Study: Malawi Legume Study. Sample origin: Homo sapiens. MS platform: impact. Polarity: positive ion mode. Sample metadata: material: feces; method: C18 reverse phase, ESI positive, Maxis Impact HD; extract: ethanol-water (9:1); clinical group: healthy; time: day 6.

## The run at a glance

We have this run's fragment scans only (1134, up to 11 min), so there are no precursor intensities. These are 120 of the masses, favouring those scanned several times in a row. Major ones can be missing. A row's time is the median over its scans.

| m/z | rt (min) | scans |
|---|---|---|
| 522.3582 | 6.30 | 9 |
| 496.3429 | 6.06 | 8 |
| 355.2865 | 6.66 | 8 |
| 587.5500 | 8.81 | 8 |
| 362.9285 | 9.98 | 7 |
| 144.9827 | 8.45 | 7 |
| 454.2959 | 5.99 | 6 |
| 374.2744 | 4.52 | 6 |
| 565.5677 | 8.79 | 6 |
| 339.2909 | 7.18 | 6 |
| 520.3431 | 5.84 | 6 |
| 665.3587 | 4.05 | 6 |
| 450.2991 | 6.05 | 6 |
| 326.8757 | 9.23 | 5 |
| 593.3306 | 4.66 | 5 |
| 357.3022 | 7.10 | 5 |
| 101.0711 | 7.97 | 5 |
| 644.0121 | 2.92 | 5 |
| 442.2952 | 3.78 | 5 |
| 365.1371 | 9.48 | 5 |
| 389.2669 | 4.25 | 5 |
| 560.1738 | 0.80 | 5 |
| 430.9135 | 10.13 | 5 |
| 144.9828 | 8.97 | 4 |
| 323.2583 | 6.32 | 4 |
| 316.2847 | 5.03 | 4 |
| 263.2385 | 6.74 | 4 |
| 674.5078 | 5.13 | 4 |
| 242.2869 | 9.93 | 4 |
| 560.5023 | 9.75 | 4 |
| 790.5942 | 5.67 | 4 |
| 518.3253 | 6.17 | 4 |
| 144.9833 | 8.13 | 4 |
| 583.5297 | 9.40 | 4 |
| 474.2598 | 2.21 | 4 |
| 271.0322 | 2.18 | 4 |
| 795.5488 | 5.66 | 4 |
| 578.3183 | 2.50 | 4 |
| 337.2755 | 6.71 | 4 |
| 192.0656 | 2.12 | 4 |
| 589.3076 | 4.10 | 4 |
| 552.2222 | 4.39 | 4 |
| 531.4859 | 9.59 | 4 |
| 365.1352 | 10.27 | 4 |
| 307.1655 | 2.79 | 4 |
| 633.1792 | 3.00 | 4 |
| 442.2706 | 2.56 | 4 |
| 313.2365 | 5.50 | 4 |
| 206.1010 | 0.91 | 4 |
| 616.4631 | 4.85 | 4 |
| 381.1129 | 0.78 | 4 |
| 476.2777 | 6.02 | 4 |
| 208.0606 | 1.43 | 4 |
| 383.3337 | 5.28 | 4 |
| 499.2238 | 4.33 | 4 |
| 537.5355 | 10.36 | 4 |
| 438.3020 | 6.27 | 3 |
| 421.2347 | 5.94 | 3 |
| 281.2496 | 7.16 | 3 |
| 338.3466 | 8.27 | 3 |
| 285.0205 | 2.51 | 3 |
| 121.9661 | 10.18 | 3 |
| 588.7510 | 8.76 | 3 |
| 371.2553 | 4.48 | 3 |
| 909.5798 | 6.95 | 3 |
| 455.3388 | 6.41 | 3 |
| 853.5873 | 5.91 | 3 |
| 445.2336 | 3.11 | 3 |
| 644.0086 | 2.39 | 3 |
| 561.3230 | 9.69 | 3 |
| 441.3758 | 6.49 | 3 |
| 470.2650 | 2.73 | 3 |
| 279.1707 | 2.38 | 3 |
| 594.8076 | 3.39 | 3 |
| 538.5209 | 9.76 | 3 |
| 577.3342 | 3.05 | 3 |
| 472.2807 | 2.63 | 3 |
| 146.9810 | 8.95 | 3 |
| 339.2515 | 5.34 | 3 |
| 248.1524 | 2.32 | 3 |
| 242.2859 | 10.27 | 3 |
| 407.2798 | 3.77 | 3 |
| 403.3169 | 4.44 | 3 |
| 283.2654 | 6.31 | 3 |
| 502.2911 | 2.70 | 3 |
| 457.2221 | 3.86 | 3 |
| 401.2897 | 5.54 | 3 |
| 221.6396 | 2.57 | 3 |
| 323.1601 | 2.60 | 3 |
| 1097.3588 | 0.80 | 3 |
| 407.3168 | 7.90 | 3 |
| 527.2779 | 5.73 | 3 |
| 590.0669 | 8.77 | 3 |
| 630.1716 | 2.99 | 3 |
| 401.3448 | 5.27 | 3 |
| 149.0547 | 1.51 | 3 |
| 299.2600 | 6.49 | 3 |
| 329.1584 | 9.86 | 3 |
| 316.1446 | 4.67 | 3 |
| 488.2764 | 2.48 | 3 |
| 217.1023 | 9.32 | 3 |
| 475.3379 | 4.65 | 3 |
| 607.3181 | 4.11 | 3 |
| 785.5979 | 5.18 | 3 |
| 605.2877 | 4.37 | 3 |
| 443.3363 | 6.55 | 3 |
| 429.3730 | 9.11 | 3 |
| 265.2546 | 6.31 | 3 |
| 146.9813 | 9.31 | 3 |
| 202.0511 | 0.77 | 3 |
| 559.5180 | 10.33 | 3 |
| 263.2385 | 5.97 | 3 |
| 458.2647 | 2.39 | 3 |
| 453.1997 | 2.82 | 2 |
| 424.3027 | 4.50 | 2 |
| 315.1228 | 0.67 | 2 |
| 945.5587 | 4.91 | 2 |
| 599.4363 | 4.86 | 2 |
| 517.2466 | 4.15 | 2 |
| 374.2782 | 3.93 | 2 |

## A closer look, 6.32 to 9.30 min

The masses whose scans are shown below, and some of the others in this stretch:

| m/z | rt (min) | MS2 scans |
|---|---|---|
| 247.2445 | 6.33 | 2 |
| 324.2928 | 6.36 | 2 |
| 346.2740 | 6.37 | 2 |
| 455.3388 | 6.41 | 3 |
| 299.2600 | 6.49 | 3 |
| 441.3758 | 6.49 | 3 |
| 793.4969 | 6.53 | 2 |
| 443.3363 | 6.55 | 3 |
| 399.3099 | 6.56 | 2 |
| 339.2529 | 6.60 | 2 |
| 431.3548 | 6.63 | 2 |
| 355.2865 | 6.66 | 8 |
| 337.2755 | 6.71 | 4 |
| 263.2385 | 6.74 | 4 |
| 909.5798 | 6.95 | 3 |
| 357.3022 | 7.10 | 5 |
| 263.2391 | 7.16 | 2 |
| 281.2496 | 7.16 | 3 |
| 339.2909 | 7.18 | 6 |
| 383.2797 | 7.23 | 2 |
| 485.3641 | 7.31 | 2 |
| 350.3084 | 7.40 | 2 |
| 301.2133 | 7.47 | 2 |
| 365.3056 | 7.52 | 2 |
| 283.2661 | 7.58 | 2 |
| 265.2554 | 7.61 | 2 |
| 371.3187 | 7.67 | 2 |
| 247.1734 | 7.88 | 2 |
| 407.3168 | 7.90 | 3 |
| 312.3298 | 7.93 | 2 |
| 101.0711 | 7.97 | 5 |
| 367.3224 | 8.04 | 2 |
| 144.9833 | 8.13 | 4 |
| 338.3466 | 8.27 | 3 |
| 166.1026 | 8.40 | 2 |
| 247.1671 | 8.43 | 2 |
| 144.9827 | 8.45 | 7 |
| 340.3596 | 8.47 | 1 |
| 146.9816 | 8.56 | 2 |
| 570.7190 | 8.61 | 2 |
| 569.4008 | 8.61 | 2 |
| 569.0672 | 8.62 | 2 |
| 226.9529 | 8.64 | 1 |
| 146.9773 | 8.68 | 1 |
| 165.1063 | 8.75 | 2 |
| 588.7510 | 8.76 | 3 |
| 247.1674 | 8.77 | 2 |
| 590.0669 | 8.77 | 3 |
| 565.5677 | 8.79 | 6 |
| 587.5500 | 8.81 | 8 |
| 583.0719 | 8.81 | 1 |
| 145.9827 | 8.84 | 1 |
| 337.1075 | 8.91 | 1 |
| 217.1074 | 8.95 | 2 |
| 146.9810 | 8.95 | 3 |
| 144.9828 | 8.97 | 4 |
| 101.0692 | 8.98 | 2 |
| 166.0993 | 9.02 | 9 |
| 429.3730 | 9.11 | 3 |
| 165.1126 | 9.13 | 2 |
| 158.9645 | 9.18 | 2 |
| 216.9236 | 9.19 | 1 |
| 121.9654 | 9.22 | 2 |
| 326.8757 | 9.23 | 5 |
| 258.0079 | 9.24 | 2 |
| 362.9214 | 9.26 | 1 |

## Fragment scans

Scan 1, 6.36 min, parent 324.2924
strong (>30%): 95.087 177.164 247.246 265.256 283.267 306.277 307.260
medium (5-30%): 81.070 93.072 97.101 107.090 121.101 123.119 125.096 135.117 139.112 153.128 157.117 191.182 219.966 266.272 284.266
Tentative composition C20H38NO2+.

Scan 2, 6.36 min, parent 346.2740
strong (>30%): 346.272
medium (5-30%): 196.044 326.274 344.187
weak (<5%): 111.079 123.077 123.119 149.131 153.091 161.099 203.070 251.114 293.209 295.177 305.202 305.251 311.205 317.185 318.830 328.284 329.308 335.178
Tentative composition C22H36NO2+. This scan alone may not settle the call.

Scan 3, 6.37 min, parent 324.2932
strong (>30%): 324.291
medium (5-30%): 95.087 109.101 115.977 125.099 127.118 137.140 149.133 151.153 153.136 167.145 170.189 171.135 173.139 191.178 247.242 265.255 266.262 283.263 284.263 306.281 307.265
Tentative composition C20H38NO2+. This scan alone may not settle the call. Estimated probability 0.90.
Peaks: 324.291 precursor | 307.265 C20H35O2+ (loss of NH3) | 306.281 C20H36NO+ (loss of H2O) | 283.263 C18H35O2+ (loss of C2H3N) | 265.255 C18H33O+ (loss of C2H5NO) | 247.242 C18H31+ (loss of C2H7NO2) | 191.178 C14H23+ | 170.189 C11H24N+ | 149.133 C11H17+ | 109.101 C8H13+ | 95.087 C7H11+

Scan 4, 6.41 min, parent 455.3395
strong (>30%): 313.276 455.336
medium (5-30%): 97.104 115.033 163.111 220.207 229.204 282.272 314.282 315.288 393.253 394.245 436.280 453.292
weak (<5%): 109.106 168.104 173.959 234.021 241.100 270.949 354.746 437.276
Tentative composition C24H48NaO6+. This scan alone may not settle the call. Estimated probability 0.70.
Peaks: 455.336 precursor | 315.288 C19H39O3+ | 313.276 C19H37O3+

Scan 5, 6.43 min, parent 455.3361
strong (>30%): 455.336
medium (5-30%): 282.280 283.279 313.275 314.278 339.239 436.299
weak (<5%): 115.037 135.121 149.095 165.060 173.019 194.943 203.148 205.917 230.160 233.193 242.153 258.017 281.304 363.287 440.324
Tentative composition C24H48NaO6+. This scan alone may not settle the call.

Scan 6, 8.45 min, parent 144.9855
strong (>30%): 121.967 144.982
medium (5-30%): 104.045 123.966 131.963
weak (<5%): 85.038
Tentative composition C5H2N2NaS+. Much of the strong signal is not assigned to this ion.

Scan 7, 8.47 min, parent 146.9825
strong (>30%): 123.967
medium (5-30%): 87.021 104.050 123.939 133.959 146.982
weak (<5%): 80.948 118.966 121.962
Reads as inorganic or metal-containing ion. This scan alone may not settle the call. Estimated probability 0.63.

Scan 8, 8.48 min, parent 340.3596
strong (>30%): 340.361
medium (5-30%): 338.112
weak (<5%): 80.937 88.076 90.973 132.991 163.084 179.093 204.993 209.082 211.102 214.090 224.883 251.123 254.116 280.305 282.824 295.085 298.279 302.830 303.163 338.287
Tentative composition C22H46NO+. This scan alone may not settle the call.

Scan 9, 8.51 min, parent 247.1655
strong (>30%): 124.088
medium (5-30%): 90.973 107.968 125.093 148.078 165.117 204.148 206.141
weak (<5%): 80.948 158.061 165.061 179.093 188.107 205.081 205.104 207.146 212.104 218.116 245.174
Tentative composition C12H19N6+. This scan alone may not settle the call. Estimated probability 0.82.
Peaks: 206.141 C10H16N5+ (loss of C2H3N) | 124.088 C6H10N3+

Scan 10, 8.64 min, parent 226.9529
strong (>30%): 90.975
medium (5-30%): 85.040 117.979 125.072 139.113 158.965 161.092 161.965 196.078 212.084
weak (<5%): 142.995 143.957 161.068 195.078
Reads as salt cluster ion. This scan alone may not settle the call. Estimated probability 0.91.

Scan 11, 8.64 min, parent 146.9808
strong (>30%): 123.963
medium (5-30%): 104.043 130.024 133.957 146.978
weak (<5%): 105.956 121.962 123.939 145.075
Reads as inorganic or metal-containing ion. Estimated probability 0.80.

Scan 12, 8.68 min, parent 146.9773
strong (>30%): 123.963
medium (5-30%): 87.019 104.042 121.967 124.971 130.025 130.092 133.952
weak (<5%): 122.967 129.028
Reads as inorganic or metal-containing ion. Estimated probability 0.80.

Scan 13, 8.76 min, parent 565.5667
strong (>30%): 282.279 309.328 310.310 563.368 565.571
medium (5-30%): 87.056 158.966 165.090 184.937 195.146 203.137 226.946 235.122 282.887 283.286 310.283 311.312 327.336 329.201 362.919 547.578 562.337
Tentative composition C36H73N2O2+. This scan alone may not settle the call.

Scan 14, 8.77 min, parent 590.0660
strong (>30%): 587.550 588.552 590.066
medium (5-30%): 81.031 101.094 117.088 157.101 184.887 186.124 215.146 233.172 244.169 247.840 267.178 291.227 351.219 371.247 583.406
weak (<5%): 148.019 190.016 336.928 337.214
Reads as inorganic or metal-containing ion. This scan alone may not settle the call. Estimated probability 0.78.

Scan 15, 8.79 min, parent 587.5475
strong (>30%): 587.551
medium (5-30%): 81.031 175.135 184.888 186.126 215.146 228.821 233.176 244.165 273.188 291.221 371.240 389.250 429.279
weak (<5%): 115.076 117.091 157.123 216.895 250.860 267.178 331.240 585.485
Tentative composition C36H72N2NaO2+. This ion alone may not settle the call.

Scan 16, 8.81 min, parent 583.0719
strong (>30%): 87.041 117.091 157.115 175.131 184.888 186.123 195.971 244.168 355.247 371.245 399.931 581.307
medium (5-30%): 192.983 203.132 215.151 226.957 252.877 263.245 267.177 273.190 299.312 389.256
Reads as inorganic or metal-containing ion. This scan alone may not settle the call. Estimated probability 0.72.

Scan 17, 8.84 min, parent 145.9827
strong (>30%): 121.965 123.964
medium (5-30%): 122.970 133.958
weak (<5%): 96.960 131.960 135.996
Reads as inorganic or metal-containing ion. Estimated probability 0.80.

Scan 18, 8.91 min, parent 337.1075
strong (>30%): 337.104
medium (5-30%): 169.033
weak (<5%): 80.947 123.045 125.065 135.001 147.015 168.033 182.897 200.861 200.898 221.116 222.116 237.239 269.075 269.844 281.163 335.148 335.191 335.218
Tentative composition C18H18NaO5+. This scan alone may not settle the call.

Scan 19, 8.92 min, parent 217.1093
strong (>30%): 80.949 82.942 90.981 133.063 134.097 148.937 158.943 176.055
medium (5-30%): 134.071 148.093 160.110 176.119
Reads as inorganic or metal-containing ion. This scan alone may not settle the call. Estimated probability 0.76.

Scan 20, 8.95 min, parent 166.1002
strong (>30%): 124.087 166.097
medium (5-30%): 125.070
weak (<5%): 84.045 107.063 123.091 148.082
C8H12N3O+; most likely C8H11N3O as [M+H]+. No structure assigned. Estimated probability 0.81.
Peaks: 166.097 precursor | 125.070 C6H9N2O+ (loss of C2H3N) | 124.087 C6H10N3+ (loss of C2H2O)
Possible structures for C8H11N3O [M+H]+ (probability): CC(=O)Nc1ccc(C)c(N)n1 (in silico), p=6% | CC(=O)Nc1nc(N)ccc1C (in silico), p=4% | something else, p=90%

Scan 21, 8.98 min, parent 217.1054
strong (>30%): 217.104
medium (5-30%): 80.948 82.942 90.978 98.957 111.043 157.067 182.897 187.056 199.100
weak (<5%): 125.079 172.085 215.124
Reads as inorganic or metal-containing ion. This scan alone may not settle the call. Estimated probability 0.77.

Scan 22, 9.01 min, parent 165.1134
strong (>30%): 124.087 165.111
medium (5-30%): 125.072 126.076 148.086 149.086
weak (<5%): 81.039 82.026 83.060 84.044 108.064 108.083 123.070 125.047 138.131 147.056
Tentative composition C8H13N4+. This scan alone may not settle the call. Estimated probability 0.75.
Peaks: 148.086 C8H10N3+ (loss of NH3) | 124.087 C6H10N3+ (loss of C2H3N) | 83.060 C4H7N2+ (loss of C4H6N2)

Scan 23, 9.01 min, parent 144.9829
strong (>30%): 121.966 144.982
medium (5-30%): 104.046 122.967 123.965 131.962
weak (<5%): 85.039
Tentative composition C5H2N2NaS+. This scan alone may not settle the call. Much of the strong signal is not assigned to this ion.

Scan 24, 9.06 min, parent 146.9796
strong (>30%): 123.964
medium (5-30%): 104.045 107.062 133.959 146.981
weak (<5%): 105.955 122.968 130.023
Reads as inorganic or metal-containing ion. Estimated probability 0.80.

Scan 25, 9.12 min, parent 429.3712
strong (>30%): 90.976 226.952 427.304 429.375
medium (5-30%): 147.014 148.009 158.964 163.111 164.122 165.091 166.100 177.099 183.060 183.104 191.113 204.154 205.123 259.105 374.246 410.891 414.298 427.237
Tentative composition C29H49O2+. This scan alone may not settle the call. Much of the strong signal is not assigned to this ion.

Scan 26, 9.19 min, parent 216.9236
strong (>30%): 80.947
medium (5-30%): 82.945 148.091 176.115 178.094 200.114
Probably not a sample metabolite as such: salt cluster ion, C2O2ClF3Na3+. This scan alone may not settle the call. Estimated probability 0.89.

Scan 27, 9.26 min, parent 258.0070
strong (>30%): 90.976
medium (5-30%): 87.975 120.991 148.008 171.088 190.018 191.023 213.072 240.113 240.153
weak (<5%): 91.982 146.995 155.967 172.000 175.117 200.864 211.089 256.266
Reads as inorganic or metal-containing ion. This scan alone may not settle the call. Estimated probability 0.70.

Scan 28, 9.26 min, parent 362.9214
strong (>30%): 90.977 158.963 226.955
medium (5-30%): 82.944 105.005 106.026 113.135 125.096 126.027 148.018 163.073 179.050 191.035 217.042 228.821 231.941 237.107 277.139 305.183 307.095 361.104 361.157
Reads as inorganic or metal-containing ion. Estimated probability 0.80.

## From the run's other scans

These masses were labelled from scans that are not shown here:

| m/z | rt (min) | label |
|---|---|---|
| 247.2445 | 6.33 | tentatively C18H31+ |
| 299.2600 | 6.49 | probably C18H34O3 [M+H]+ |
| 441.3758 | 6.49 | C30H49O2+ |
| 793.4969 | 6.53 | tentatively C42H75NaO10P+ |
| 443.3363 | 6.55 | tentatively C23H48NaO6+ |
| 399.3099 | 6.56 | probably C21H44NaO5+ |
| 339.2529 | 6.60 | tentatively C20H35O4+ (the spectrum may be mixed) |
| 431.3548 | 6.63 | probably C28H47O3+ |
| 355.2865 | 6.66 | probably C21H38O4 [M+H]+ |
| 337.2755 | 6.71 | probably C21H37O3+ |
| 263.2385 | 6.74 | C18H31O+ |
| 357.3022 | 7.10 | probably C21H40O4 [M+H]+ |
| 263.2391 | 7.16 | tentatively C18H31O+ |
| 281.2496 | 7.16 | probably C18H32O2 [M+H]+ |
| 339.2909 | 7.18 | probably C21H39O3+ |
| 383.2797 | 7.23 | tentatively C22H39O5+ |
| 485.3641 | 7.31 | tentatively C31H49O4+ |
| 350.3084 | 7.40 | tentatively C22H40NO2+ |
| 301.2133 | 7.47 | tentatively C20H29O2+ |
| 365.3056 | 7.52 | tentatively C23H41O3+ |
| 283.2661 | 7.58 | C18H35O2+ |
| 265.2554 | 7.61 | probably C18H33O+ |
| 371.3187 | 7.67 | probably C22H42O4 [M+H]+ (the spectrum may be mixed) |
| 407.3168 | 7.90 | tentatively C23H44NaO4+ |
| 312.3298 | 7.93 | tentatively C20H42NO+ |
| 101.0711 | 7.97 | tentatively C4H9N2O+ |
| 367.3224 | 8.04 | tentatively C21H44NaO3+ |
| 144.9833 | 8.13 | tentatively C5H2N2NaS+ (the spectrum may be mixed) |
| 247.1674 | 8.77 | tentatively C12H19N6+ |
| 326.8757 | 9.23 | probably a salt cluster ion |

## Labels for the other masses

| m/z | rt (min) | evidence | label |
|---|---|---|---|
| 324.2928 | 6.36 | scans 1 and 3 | tentatively C20H38NO2+ |
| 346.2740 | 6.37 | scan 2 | tentatively C22H36NO2+ |
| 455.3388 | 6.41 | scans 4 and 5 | tentatively C24H48NaO6+ |
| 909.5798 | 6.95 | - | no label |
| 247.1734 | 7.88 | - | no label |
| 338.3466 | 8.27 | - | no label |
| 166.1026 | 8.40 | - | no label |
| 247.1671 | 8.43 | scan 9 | tentatively C12H19N6+ |
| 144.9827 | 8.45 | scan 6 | tentatively C5H2N2NaS+ (the spectrum may be mixed) |
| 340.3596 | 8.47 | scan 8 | tentatively C22H46NO+ |
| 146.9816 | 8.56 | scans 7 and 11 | probably an inorganic or metal-containing ion |
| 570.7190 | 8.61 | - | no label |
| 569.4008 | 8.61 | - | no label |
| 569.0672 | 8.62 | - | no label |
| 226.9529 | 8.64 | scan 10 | probably a salt cluster ion |
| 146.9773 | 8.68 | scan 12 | probably an inorganic or metal-containing ion |
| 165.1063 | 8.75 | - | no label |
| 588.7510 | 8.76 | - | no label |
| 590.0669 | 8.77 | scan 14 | probably an inorganic or metal-containing ion |
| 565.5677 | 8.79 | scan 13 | tentatively C36H73N2O2+ |
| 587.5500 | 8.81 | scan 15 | tentatively C36H72N2NaO2+ |
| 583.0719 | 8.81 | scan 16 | probably an inorganic or metal-containing ion |
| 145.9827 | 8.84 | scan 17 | probably an inorganic or metal-containing ion |
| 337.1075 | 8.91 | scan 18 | tentatively C18H18NaO5+ |
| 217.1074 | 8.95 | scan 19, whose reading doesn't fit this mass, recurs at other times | no label (perhaps background, or a peak's tail) |
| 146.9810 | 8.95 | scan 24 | probably an inorganic or metal-containing ion |
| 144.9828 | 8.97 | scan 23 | tentatively C5H2N2NaS+ (the spectrum may be mixed) |
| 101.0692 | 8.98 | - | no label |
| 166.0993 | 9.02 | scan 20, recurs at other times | probably C8H11N3O [M+H]+ (perhaps background, or a peak's tail) |
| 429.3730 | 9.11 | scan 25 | tentatively C29H49O2+ (the spectrum may be mixed) |
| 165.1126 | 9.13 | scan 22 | tentatively C8H13N4+ |
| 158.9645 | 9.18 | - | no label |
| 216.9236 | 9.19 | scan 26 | probably a salt cluster ion |
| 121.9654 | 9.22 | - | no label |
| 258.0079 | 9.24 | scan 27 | probably an inorganic or metal-containing ion |
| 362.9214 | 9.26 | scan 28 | probably an inorganic or metal-containing ion |